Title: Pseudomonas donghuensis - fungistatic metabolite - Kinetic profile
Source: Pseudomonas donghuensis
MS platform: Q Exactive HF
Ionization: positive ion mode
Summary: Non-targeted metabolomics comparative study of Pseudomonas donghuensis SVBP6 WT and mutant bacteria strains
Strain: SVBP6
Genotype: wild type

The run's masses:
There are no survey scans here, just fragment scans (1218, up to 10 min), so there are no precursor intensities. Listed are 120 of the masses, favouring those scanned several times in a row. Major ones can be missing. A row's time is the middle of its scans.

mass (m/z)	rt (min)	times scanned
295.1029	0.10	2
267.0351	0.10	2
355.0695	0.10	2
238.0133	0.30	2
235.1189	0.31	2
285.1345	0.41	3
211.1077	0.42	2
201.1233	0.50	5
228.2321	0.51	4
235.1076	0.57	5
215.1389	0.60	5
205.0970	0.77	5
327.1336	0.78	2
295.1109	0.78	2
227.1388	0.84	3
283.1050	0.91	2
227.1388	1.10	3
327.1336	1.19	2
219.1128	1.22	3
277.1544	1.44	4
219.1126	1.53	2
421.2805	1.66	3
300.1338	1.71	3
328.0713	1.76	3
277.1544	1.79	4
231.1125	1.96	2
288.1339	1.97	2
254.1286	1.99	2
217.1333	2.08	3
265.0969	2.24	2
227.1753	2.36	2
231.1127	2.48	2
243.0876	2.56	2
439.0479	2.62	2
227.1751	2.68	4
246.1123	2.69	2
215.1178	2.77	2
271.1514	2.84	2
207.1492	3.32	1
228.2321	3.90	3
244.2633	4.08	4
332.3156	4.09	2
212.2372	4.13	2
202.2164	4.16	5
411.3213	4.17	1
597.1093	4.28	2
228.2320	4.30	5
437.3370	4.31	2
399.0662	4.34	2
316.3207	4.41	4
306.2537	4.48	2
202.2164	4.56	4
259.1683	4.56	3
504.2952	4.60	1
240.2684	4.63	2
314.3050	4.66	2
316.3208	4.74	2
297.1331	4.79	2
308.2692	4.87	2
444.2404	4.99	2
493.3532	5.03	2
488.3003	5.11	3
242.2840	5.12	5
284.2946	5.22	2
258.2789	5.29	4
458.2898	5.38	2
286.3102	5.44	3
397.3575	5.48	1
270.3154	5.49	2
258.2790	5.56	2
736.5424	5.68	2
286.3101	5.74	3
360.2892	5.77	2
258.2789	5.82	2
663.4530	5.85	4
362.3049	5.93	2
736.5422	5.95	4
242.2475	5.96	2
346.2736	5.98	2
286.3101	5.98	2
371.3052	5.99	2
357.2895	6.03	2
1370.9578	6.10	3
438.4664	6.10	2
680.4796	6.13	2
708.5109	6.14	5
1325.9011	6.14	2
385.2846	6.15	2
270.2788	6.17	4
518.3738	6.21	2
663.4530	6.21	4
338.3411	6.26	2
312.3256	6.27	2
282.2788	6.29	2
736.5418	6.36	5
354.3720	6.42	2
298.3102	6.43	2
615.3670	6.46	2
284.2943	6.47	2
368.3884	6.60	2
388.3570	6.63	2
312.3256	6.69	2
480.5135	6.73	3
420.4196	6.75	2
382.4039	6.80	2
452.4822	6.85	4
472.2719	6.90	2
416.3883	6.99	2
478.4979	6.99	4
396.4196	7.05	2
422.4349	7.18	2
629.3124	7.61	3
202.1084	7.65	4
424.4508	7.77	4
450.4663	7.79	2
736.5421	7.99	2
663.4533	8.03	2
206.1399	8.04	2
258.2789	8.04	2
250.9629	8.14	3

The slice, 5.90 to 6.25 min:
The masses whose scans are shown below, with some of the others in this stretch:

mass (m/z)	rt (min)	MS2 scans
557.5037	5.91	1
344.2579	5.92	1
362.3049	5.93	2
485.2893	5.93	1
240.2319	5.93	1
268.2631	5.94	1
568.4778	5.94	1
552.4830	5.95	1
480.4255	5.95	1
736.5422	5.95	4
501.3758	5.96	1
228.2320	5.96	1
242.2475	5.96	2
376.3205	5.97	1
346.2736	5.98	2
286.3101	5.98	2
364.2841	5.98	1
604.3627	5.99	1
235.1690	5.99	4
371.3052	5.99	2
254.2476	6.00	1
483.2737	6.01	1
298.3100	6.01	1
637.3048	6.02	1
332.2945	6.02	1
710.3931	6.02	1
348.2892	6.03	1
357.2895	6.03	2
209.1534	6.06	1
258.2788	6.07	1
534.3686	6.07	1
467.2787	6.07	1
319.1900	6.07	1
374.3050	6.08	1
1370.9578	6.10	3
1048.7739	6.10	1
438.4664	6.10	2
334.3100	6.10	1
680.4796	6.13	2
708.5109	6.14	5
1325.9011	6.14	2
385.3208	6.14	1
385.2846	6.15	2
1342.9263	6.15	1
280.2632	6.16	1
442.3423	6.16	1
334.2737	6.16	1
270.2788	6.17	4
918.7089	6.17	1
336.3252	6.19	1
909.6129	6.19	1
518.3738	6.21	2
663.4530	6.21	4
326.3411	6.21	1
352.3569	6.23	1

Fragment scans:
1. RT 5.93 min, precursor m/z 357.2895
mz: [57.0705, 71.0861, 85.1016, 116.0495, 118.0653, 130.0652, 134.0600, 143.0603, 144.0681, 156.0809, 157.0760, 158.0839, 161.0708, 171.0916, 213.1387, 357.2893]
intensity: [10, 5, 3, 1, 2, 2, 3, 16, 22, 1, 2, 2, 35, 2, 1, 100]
Ion formula probably C23H37N2O+.
Assigned peaks: 57.0705 = C4H9+ | 71.0861 = C5H11+ | 85.1016 = C6H13+ | 118.0653 = C8H8N+ | 130.0652 = C9H8N+ | 134.0600 = C8H8NO+ | 143.0603 = C9H7N2+ | 144.0681 = C9H8N2+• | 157.0760 = C10H9N2+ | 161.0708 = C9H9N2O+ | 171.0916 = C11H11N2+ | 357.2893 = precursor

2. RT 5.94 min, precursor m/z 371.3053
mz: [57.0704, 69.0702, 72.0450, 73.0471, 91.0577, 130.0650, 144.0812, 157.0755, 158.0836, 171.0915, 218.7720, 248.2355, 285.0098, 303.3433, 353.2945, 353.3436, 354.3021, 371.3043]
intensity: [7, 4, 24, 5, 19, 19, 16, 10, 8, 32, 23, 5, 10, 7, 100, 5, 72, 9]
Likely formula C24H38N2O ([M+H]+, ion C24H39N2O+). Class: Indoles and derivatives.
Assigned peaks: 57.0704 = C4H9+ | 72.0450 = C3H6NO+ | 130.0650 = C9H8N+ | 144.0812 = C10H10N+ | 157.0755 = C10H9N2+ | 171.0915 = C11H11N2+ | 353.2945 = C24H37N2+ (loss of H2O) | 371.3043 = precursor

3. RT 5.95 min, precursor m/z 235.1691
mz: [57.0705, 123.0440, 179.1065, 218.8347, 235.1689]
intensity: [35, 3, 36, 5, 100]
Likely 3,5-Ditert-butyl-4-hydroxybenzaldehyde, CC(C)(C)c1cc(C=O)cc(C(C)(C)C)c1O (C15H22O2, [M+H]+).
Assigned peaks: 57.0705 = C4H9+ | 123.0440 = C7H7O2+ | 179.1065 = C11H15O2+ (loss of C4H8) | 235.1689 = precursor
Structure candidates for C15H22O2 [M+H]+, most likely first: 0.88 3,5-Ditert-butyl-4-hydroxybenzaldehyde, CC(C)(C)c1cc(C=O)cc(C(C)(C)C)c1O | 0.06 3,5-Di-tert-butylsalicylaldehyde, CC(C)(C)c1cc(C=O)c(O)c(C(C)(C)C)c1 | 0.06 not listed

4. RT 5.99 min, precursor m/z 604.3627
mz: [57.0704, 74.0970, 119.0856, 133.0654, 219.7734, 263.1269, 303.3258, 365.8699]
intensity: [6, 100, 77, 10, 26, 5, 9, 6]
Candidate ion formulas, none certain: C37H50NO6+ 0.69. Assuming C37H50NO6+: assigned product ions: 133.0654 C9H9O+, 119.0856 C9H11+, 74.0970 C4H12N+, 57.0704 C4H9+.

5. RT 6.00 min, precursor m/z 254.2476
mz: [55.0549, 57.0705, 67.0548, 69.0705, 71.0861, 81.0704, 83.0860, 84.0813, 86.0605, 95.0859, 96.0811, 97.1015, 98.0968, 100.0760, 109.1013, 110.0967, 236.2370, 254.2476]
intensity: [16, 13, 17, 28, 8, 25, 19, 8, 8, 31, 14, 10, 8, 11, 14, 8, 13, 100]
The ion is C16H32NO+.
Assigned peaks: 55.0549 = C4H7+ | 57.0705 = C4H9+ | 67.0548 = C5H7+ | 69.0705 = C5H9+ | 71.0861 = C5H11+ | 81.0704 = C6H9+ | 83.0860 = C6H11+ | 84.0813 = C5H10N+ | 86.0605 = C4H8NO+ | 95.0859 = C7H11+ | 96.0811 = C6H10N+ | 97.1015 = C7H13+ | 98.0968 = C6H12N+ | 100.0760 = C5H10NO+ | 109.1013 = C8H13+ | 110.0967 = C7H12N+ | 236.2370 = C16H30N+ (loss of H2O) | 254.2476 = precursor

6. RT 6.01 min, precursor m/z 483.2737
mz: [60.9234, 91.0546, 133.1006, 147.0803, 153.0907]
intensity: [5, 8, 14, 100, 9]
The ion is C29H39O6+.
Assigned peaks: 91.0546 = C7H7+ | 133.1006 = C10H13+ | 147.0803 = C10H11O+ | 153.0907 = C9H13O2+

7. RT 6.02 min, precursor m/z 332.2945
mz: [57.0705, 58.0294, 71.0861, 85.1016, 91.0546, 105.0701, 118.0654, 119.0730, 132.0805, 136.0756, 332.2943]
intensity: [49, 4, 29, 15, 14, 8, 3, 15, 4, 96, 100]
Likely formula C22H37NO ([M+H]+, ion C22H38NO+).
Assigned peaks: 57.0705 = C4H9+ | 58.0294 = C2H4NO+ | 71.0861 = C5H11+ | 85.1016 = C6H13+ | 91.0546 = C7H7+ | 105.0701 = C8H9+ | 119.0730 = C8H9N+• | 132.0805 = C9H10N+ | 136.0756 = C8H10NO+ | 332.2943 = precursor

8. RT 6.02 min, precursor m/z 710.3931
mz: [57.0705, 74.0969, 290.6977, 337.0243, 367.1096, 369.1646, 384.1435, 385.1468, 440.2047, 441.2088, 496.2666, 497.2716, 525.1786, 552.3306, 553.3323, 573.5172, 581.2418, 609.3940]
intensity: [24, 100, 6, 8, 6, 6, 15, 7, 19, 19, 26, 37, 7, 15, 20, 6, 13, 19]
Small ions: 74.0969 C4H12N+.

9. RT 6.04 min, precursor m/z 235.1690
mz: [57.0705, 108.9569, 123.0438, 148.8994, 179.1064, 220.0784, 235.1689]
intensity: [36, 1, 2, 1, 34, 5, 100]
Likely 3,5-Ditert-butyl-4-hydroxybenzaldehyde, CC(C)(C)c1cc(C=O)cc(C(C)(C)C)c1O (C15H22O2, [M+H]+).
Assigned peaks: 57.0705 = C4H9+ | 123.0438 = C7H7O2+ | 179.1064 = C11H15O2+ (loss of C4H8) | 235.1689 = precursor
Structure candidates for C15H22O2 [M+H]+, most likely first: 0.88 3,5-Ditert-butyl-4-hydroxybenzaldehyde, CC(C)(C)c1cc(C=O)cc(C(C)(C)C)c1O | 0.06 3,5-Di-tert-butylsalicylaldehyde, CC(C)(C)c1cc(C=O)c(O)c(C(C)(C)C)c1 | 0.06 not listed

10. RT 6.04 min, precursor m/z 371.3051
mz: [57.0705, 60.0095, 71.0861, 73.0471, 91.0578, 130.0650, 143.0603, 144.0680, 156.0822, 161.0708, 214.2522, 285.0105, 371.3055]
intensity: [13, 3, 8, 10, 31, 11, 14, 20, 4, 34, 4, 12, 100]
Likely formula C24H38N2O ([M+H]+, ion C24H39N2O+). This scan alone may not settle the call.
Assigned peaks: 57.0705 = C4H9+ | 71.0861 = C5H11+ | 130.0650 = C9H8N+ | 143.0603 = C9H7N2+ | 144.0680 = C9H8N2+• | 161.0708 = C9H9N2O+ | 214.2522 = C14H32N+ | 371.3055 = precursor

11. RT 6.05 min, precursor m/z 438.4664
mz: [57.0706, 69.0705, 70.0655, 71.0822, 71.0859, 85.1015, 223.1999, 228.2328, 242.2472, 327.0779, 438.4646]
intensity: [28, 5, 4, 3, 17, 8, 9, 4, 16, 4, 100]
Small ions: 85.1015 C6H13+, 71.0859 C5H11+, 70.0655 C4H8N+.

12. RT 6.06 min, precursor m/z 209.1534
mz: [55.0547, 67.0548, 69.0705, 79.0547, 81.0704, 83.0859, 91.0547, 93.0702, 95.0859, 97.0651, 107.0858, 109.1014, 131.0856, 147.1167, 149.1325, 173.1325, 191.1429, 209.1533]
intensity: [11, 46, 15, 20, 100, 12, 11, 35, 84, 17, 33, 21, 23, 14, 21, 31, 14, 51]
The ion is C13H21O2+.
Assigned peaks: 55.0547 = C4H7+ | 67.0548 = C5H7+ | 69.0705 = C5H9+ | 79.0547 = C6H7+ | 81.0704 = C6H9+ | 83.0859 = C6H11+ | 91.0547 = C7H7+ | 93.0702 = C7H9+ | 95.0859 = C7H11+ | 97.0651 = C6H9O+ | 107.0858 = C8H11+ | 109.1014 = C8H13+ | 131.0856 = C10H11+ | 147.1167 = C11H15+ (loss of C2H6O2) | 149.1325 = C11H17+ (loss of C2H4O2) | 173.1325 = C13H17+ (loss of 2 H2O) | 191.1429 = C13H19O+ (loss of H2O) | 209.1533 = precursor

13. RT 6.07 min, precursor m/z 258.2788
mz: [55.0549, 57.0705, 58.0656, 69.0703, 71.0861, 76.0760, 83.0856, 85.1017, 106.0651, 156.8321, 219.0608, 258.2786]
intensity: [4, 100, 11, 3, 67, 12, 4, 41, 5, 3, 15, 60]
Likely formula C16H35NO ([M+H]+, ion C16H36NO+).
Assigned peaks: 57.0705 = C4H9+ | 58.0656 = C3H8N+ | 71.0861 = C5H11+ | 76.0760 = C3H10NO+ | 85.1017 = C6H13+ | 258.2786 = precursor

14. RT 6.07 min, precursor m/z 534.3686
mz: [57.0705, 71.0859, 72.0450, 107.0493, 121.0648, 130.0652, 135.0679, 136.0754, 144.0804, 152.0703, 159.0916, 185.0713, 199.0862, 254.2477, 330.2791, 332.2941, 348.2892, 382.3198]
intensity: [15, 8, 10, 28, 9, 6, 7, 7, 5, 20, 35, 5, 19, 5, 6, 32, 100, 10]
Ion formula probably C33H48N3O3+.
Assigned peaks: 57.0705 = C4H9+ | 71.0859 = C5H11+ | 72.0450 = C3H6NO+ | 107.0493 = C7H7O+ | 121.0648 = C8H9O+ | 130.0652 = C9H8N+ | 136.0754 = C8H10NO+ | 144.0804 = C10H10N+ | 152.0703 = C8H10NO2+ | 159.0916 = C10H11N2+ | 185.0713 = C11H9N2O+ | 199.0862 = C12H11N2O+ | 254.2477 = C16H32NO+ | 330.2791 = C22H36NO+ | 332.2941 = C22H38NO+ | 348.2892 = C22H38NO2+

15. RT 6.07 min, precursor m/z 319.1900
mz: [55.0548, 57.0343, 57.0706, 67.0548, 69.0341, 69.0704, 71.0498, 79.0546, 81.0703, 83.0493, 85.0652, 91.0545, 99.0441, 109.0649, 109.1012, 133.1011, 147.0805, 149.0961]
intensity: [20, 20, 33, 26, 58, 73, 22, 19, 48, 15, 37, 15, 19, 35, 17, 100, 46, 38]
Likely formula C19H26O4 ([M+H]+, ion C19H27O4+).
Assigned peaks: 55.0548 = C4H7+ | 57.0343 = C3H5O+ | 57.0706 = C4H9+ | 67.0548 = C5H7+ | 69.0341 = C4H5O+ | 69.0704 = C5H9+ | 71.0498 = C4H7O+ | 79.0546 = C6H7+ | 81.0703 = C6H9+ | 83.0493 = C5H7O+ | 85.0652 = C5H9O+ | 91.0545 = C7H7+ | 99.0441 = C5H7O2+ | 109.0649 = C7H9O+ | 109.1012 = C8H13+ | 133.1011 = C10H13+ | 147.0805 = C10H11O+ | 149.0961 = C10H13O+

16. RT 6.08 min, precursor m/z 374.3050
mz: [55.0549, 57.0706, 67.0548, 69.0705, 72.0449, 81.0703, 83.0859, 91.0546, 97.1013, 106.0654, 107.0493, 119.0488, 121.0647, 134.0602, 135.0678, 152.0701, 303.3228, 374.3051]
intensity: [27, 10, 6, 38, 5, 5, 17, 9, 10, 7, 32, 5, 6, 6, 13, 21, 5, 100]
Ion formula probably C24H40NO2+.
Assigned peaks: 55.0549 = C4H7+ | 57.0706 = C4H9+ | 67.0548 = C5H7+ | 69.0705 = C5H9+ | 72.0449 = C3H6NO+ | 81.0703 = C6H9+ | 83.0859 = C6H11+ | 91.0546 = C7H7+ | 97.1013 = C7H13+ | 106.0654 = C7H8N+ | 107.0493 = C7H7O+ | 119.0488 = C8H7O+ | 121.0647 = C8H9O+ | 134.0602 = C8H8NO+ | 135.0678 = C8H9NO+• | 152.0701 = C8H10NO2+ | 374.3051 = precursor

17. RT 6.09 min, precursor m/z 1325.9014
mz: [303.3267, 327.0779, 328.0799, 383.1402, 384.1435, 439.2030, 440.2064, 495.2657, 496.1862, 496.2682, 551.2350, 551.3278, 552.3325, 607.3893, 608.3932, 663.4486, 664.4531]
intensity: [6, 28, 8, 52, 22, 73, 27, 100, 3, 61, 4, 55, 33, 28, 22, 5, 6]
[2M+H]+ of C42H63O4P; best candidate, uncertain: Tris(2,4-di-tert-butylphenyl)phosphate, CC(C)(C)c1ccc(OP(=O)(Oc2ccc(C(C)(C)C)cc2C(C)(C)C)Oc2ccc(C(C)(C)C)cc2C(C)(C)C)c(C(C)(C)C)c1. Another ion of the same compound would help confirm this.
Assigned peaks: 327.0779 = C18H16O4P+ | 383.1402 = C22H24O4P+ | 439.2030 = C26H32O4P+ | 495.2657 = C30H40O4P+

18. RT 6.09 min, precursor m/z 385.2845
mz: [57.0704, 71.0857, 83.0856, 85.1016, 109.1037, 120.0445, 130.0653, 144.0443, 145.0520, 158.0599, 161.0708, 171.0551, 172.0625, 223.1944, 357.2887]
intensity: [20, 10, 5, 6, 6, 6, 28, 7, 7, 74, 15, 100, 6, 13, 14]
Likely formula C24H36N2O2 ([M+H]+, ion C24H37N2O2+).
Assigned peaks: 57.0704 = C4H9+ | 71.0857 = C5H11+ | 83.0856 = C6H11+ | 85.1016 = C6H13+ | 120.0445 = C7H6NO+ | 130.0653 = C9H8N+ | 144.0443 = C9H6NO+ | 158.0599 = C10H8NO+ | 161.0708 = C9H9N2O+ | 171.0551 = C10H7N2O+

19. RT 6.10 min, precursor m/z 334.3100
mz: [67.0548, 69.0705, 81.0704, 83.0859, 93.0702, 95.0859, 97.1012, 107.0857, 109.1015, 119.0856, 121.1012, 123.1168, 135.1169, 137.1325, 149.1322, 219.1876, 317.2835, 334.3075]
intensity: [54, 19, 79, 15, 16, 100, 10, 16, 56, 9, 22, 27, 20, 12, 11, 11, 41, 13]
The ion is C22H40NO+.
Assigned peaks: 67.0548 = C5H7+ | 69.0705 = C5H9+ | 81.0704 = C6H9+ | 83.0859 = C6H11+ | 93.0702 = C7H9+ | 95.0859 = C7H11+ | 97.1012 = C7H13+ | 107.0857 = C8H11+ | 109.1015 = C8H13+ | 119.0856 = C9H11+ | 121.1012 = C9H13+ | 123.1168 = C9H15+ | 135.1169 = C10H15+ | 137.1325 = C10H17+ | 149.1322 = C11H17+ | 317.2835 = C22H37O+ (loss of NH3) | 334.3075 = precursor

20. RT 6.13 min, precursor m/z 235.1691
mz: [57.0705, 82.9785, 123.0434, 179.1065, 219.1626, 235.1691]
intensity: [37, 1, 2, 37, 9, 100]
Likely 3,5-Ditert-butyl-4-hydroxybenzaldehyde, CC(C)(C)c1cc(C=O)cc(C(C)(C)C)c1O (C15H22O2, [M+H]+).
Assigned peaks: 57.0705 = C4H9+ | 123.0434 = C7H7O2+ | 179.1065 = C11H15O2+ (loss of C4H8) | 235.1691 = precursor
Structure candidates for C15H22O2 [M+H]+, most likely first: 0.88 3,5-Ditert-butyl-4-hydroxybenzaldehyde, CC(C)(C)c1cc(C=O)cc(C(C)(C)C)c1O | 0.06 3,5-Di-tert-butylsalicylaldehyde, CC(C)(C)c1cc(C=O)c(O)c(C(C)(C)C)c1 | 0.06 not listed

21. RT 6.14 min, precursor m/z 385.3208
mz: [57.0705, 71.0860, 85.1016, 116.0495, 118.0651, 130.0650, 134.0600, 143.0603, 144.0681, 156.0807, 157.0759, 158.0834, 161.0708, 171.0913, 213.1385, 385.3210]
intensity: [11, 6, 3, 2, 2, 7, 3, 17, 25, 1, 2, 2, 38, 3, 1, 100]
Likely formula C25H40N2O ([M+H]+, ion C25H41N2O+).
Assigned peaks: 57.0705 = C4H9+ | 71.0860 = C5H11+ | 85.1016 = C6H13+ | 116.0495 = C8H6N+ | 118.0651 = C8H8N+ | 130.0650 = C9H8N+ | 134.0600 = C8H8NO+ | 143.0603 = C9H7N2+ | 144.0681 = C9H8N2+• | 157.0759 = C10H9N2+ | 161.0708 = C9H9N2O+ | 171.0913 = C11H11N2+ | 385.3210 = precursor

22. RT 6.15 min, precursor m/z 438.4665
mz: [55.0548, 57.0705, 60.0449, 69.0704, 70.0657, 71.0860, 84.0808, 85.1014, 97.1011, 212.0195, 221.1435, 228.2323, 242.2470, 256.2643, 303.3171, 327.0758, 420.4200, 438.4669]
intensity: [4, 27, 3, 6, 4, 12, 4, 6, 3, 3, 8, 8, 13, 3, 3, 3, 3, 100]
Likely formula C29H59NO ([M+H]+, ion C29H60NO+).
Assigned peaks: 55.0548 = C4H7+ | 57.0705 = C4H9+ | 60.0449 = C2H6NO+ | 69.0704 = C5H9+ | 70.0657 = C4H8N+ | 71.0860 = C5H11+ | 84.0808 = C5H10N+ | 85.1014 = C6H13+ | 97.1011 = C7H13+ | 228.2323 = C14H30NO+ | 256.2643 = C16H34NO+ | 438.4669 = precursor

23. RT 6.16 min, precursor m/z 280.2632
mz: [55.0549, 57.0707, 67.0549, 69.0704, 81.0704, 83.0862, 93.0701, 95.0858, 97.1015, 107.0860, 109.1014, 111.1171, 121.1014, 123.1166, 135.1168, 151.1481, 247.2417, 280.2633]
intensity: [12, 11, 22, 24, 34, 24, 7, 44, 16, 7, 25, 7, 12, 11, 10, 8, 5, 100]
The ion is C18H34NO+.
Assigned peaks: 55.0549 = C4H7+ | 57.0707 = C4H9+ | 67.0549 = C5H7+ | 69.0704 = C5H9+ | 81.0704 = C6H9+ | 83.0862 = C6H11+ | 93.0701 = C7H9+ | 95.0858 = C7H11+ | 97.1015 = C7H13+ | 107.0860 = C8H11+ | 109.1014 = C8H13+ | 111.1171 = C8H15+ | 121.1014 = C9H13+ | 123.1166 = C9H15+ | 135.1168 = C10H15+ | 151.1481 = C11H19+ | 280.2633 = precursor

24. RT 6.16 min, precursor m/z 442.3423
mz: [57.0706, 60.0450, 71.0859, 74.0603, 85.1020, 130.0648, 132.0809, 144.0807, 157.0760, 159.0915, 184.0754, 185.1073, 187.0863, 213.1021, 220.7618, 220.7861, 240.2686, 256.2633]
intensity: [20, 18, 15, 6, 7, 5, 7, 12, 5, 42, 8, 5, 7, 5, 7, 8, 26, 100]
C27H44N3O2+ fits the precursor's mass; [M+H]+ of C27H43N3O2. Structure not assigned.
Assigned peaks: 57.0706 = C4H9+ | 60.0450 = C2H6NO+ | 71.0859 = C5H11+ | 74.0603 = C3H8NO+ | 85.1020 = C6H13+ | 130.0648 = C9H8N+ | 132.0809 = C9H10N+ | 144.0807 = C10H10N+ | 157.0760 = C10H9N2+ | 159.0915 = C10H11N2+ | 184.0754 = C12H10NO+ | 185.1073 = C12H13N2+ | 187.0863 = C11H11N2O+ | 213.1021 = C13H13N2O+ | 240.2686 = C16H34N+ | 256.2633 = C16H34NO+

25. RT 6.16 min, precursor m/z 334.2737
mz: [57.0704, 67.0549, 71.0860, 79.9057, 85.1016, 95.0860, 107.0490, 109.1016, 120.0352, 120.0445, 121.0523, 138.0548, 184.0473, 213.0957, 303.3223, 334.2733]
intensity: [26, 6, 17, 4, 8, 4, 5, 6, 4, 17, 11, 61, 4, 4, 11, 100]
Likely formula C21H35NO2 ([M+H]+, ion C21H36NO2+).
Assigned peaks: 57.0704 = C4H9+ | 67.0549 = C5H7+ | 71.0860 = C5H11+ | 85.1016 = C6H13+ | 95.0860 = C7H11+ | 107.0490 = C7H7O+ | 109.1016 = C8H13+ | 120.0445 = C7H6NO+ | 121.0523 = C7H7NO+• | 138.0548 = C7H8NO2+ | 334.2733 = precursor

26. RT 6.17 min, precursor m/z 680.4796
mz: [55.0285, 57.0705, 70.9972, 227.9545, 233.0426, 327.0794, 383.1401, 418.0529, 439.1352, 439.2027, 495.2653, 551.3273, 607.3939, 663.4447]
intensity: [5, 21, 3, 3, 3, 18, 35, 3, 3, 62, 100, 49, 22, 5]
Appears at about the same time as scan 17, and together they fit one molecule, C42H63O4P, as [2M+H]+ there and [M+NH4]+ here. Likely Tris(2,4-di-tert-butylphenyl)phosphate, CC(C)(C)c1ccc(OP(=O)(Oc2ccc(C(C)(C)C)cc2C(C)(C)C)Oc2ccc(C(C)(C)C)cc2C(C)(C)C)c(C(C)(C)C)c1 (C42H63O4P, [M+NH4]+).
Assigned peaks: 57.0705 = C4H9+ | 327.0794 = C18H16O4P+ | 383.1401 = C22H24O4P+ | 439.2027 = C26H32O4P+ | 495.2653 = C30H40O4P+ | 551.3273 = C34H48O4P+
Structure candidates for C42H63O4P [M+NH4]+, most likely first: 0.83 Tris(2,4-di-tert-butylphenyl)phosphate, CC(C)(C)c1ccc(OP(=O)(Oc2ccc(C(C)(C)C)cc2C(C)(C)C)Oc2ccc(C(C)(C)C)cc2C(C)(C)C)c(C(C)(C)C)c1 | 0.17 not listed

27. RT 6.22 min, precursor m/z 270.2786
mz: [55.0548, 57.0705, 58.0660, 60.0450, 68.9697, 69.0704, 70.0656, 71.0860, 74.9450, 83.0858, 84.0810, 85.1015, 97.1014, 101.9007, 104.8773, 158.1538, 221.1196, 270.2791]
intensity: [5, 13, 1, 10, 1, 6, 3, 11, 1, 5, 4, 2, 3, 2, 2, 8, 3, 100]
Likely formula C17H35NO ([M+H]+, ion C17H36NO+).
Assigned peaks: 55.0548 = C4H7+ | 57.0705 = C4H9+ | 58.0660 = C3H8N+ | 60.0450 = C2H6NO+ | 69.0704 = C5H9+ | 70.0656 = C4H8N+ | 71.0860 = C5H11+ | 83.0858 = C6H11+ | 84.0810 = C5H10N+ | 85.1015 = C6H13+ | 97.1014 = C7H13+ | 158.1538 = C9H20NO+ | 270.2791 = precursor
Structure candidates for C17H35NO [M+H]+, most likely first: 0.10 N-(5,9-diethyltridecan-7-ylidene)hydroxylamine, CCCCC(CC)CC(CC(CC)CCCC)=NO | 0.04 9-nitrosoheptadecane, CCCCCCCCC(CCCCCCCC)N=O | 0.86 not listed

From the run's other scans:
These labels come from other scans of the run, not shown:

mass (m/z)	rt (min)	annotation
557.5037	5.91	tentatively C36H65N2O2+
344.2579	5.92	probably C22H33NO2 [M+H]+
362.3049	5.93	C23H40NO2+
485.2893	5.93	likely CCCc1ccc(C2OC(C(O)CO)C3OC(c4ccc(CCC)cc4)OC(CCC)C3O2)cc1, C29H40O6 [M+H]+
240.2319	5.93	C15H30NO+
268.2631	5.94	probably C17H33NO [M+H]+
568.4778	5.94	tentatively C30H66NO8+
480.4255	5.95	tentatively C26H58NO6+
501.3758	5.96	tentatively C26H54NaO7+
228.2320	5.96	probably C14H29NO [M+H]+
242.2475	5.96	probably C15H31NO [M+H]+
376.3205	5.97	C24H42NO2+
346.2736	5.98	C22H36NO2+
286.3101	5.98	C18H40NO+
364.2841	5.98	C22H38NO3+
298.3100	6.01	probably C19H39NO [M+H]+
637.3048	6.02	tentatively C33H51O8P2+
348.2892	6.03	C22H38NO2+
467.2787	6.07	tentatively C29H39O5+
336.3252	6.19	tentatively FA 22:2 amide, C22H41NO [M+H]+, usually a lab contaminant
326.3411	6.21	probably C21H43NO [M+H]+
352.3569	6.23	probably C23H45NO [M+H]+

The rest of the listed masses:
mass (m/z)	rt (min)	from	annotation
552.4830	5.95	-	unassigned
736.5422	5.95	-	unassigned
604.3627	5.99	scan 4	unassigned
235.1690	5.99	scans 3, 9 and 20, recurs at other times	likely 3,5-Ditert-butyl-4-hydroxybenzaldehyde, C15H22O2 [M+H]+, usually a lab contaminant (perhaps background, or a peak's tail)
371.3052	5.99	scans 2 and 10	probably C24H38N2O [M+H]+
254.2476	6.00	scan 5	C16H32NO+
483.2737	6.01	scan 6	C29H39O6+
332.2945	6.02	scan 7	probably C22H37NO [M+H]+
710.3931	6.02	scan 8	unassigned
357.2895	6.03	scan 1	tentatively C23H37N2O+
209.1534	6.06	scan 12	C13H21O2+
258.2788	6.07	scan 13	probably C16H35NO [M+H]+
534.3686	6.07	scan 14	tentatively C33H48N3O3+
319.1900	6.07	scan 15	probably C19H26O4 [M+H]+
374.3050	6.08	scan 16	tentatively C24H40NO2+
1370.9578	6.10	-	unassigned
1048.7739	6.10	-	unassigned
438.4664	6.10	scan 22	probably C29H59NO [M+H]+
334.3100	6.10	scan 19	C22H40NO+
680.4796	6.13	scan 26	likely Tris(2,4-di-tert-butylphenyl)phosphate, C42H63O4P [M+NH4]+, usually a lab contaminant
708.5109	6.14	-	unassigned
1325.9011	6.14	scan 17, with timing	probably [2M+H]+ of the molecule that gives 680.4796 (likely Tris(2,4-di-tert-butylphenyl)phosphate), usually a lab contaminant
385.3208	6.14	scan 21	probably C25H40N2O [M+H]+
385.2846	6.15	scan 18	probably C24H36N2O2 [M+H]+
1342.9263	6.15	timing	probably [2M+NH4]+ of the molecule that gives 680.4796 (likely Tris(2,4-di-tert-butylphenyl)phosphate), usually a lab contaminant
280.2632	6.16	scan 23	C18H34NO+
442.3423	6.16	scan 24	probably C27H43N3O2 [M+H]+
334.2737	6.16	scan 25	probably C21H35NO2 [M+H]+
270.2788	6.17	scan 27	probably C17H35NO [M+H]+
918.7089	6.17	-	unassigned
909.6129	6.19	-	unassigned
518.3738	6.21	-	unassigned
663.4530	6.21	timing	probably [M+H]+ of the molecule that gives 680.4796 (likely Tris(2,4-di-tert-butylphenyl)phosphate), usually a lab contaminant

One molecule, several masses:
- At 6.13 min, 4 masses probably come from one molecule, likely Tris(2,4-di-tert-butylphenyl)phosphate (C42H63O4P), usually a lab contaminant: 680.4796 [M+NH4]+, 663.4530 [M+H]+, 1325.9011 [2M+H]+ and 1342.9263 [2M+NH4]+.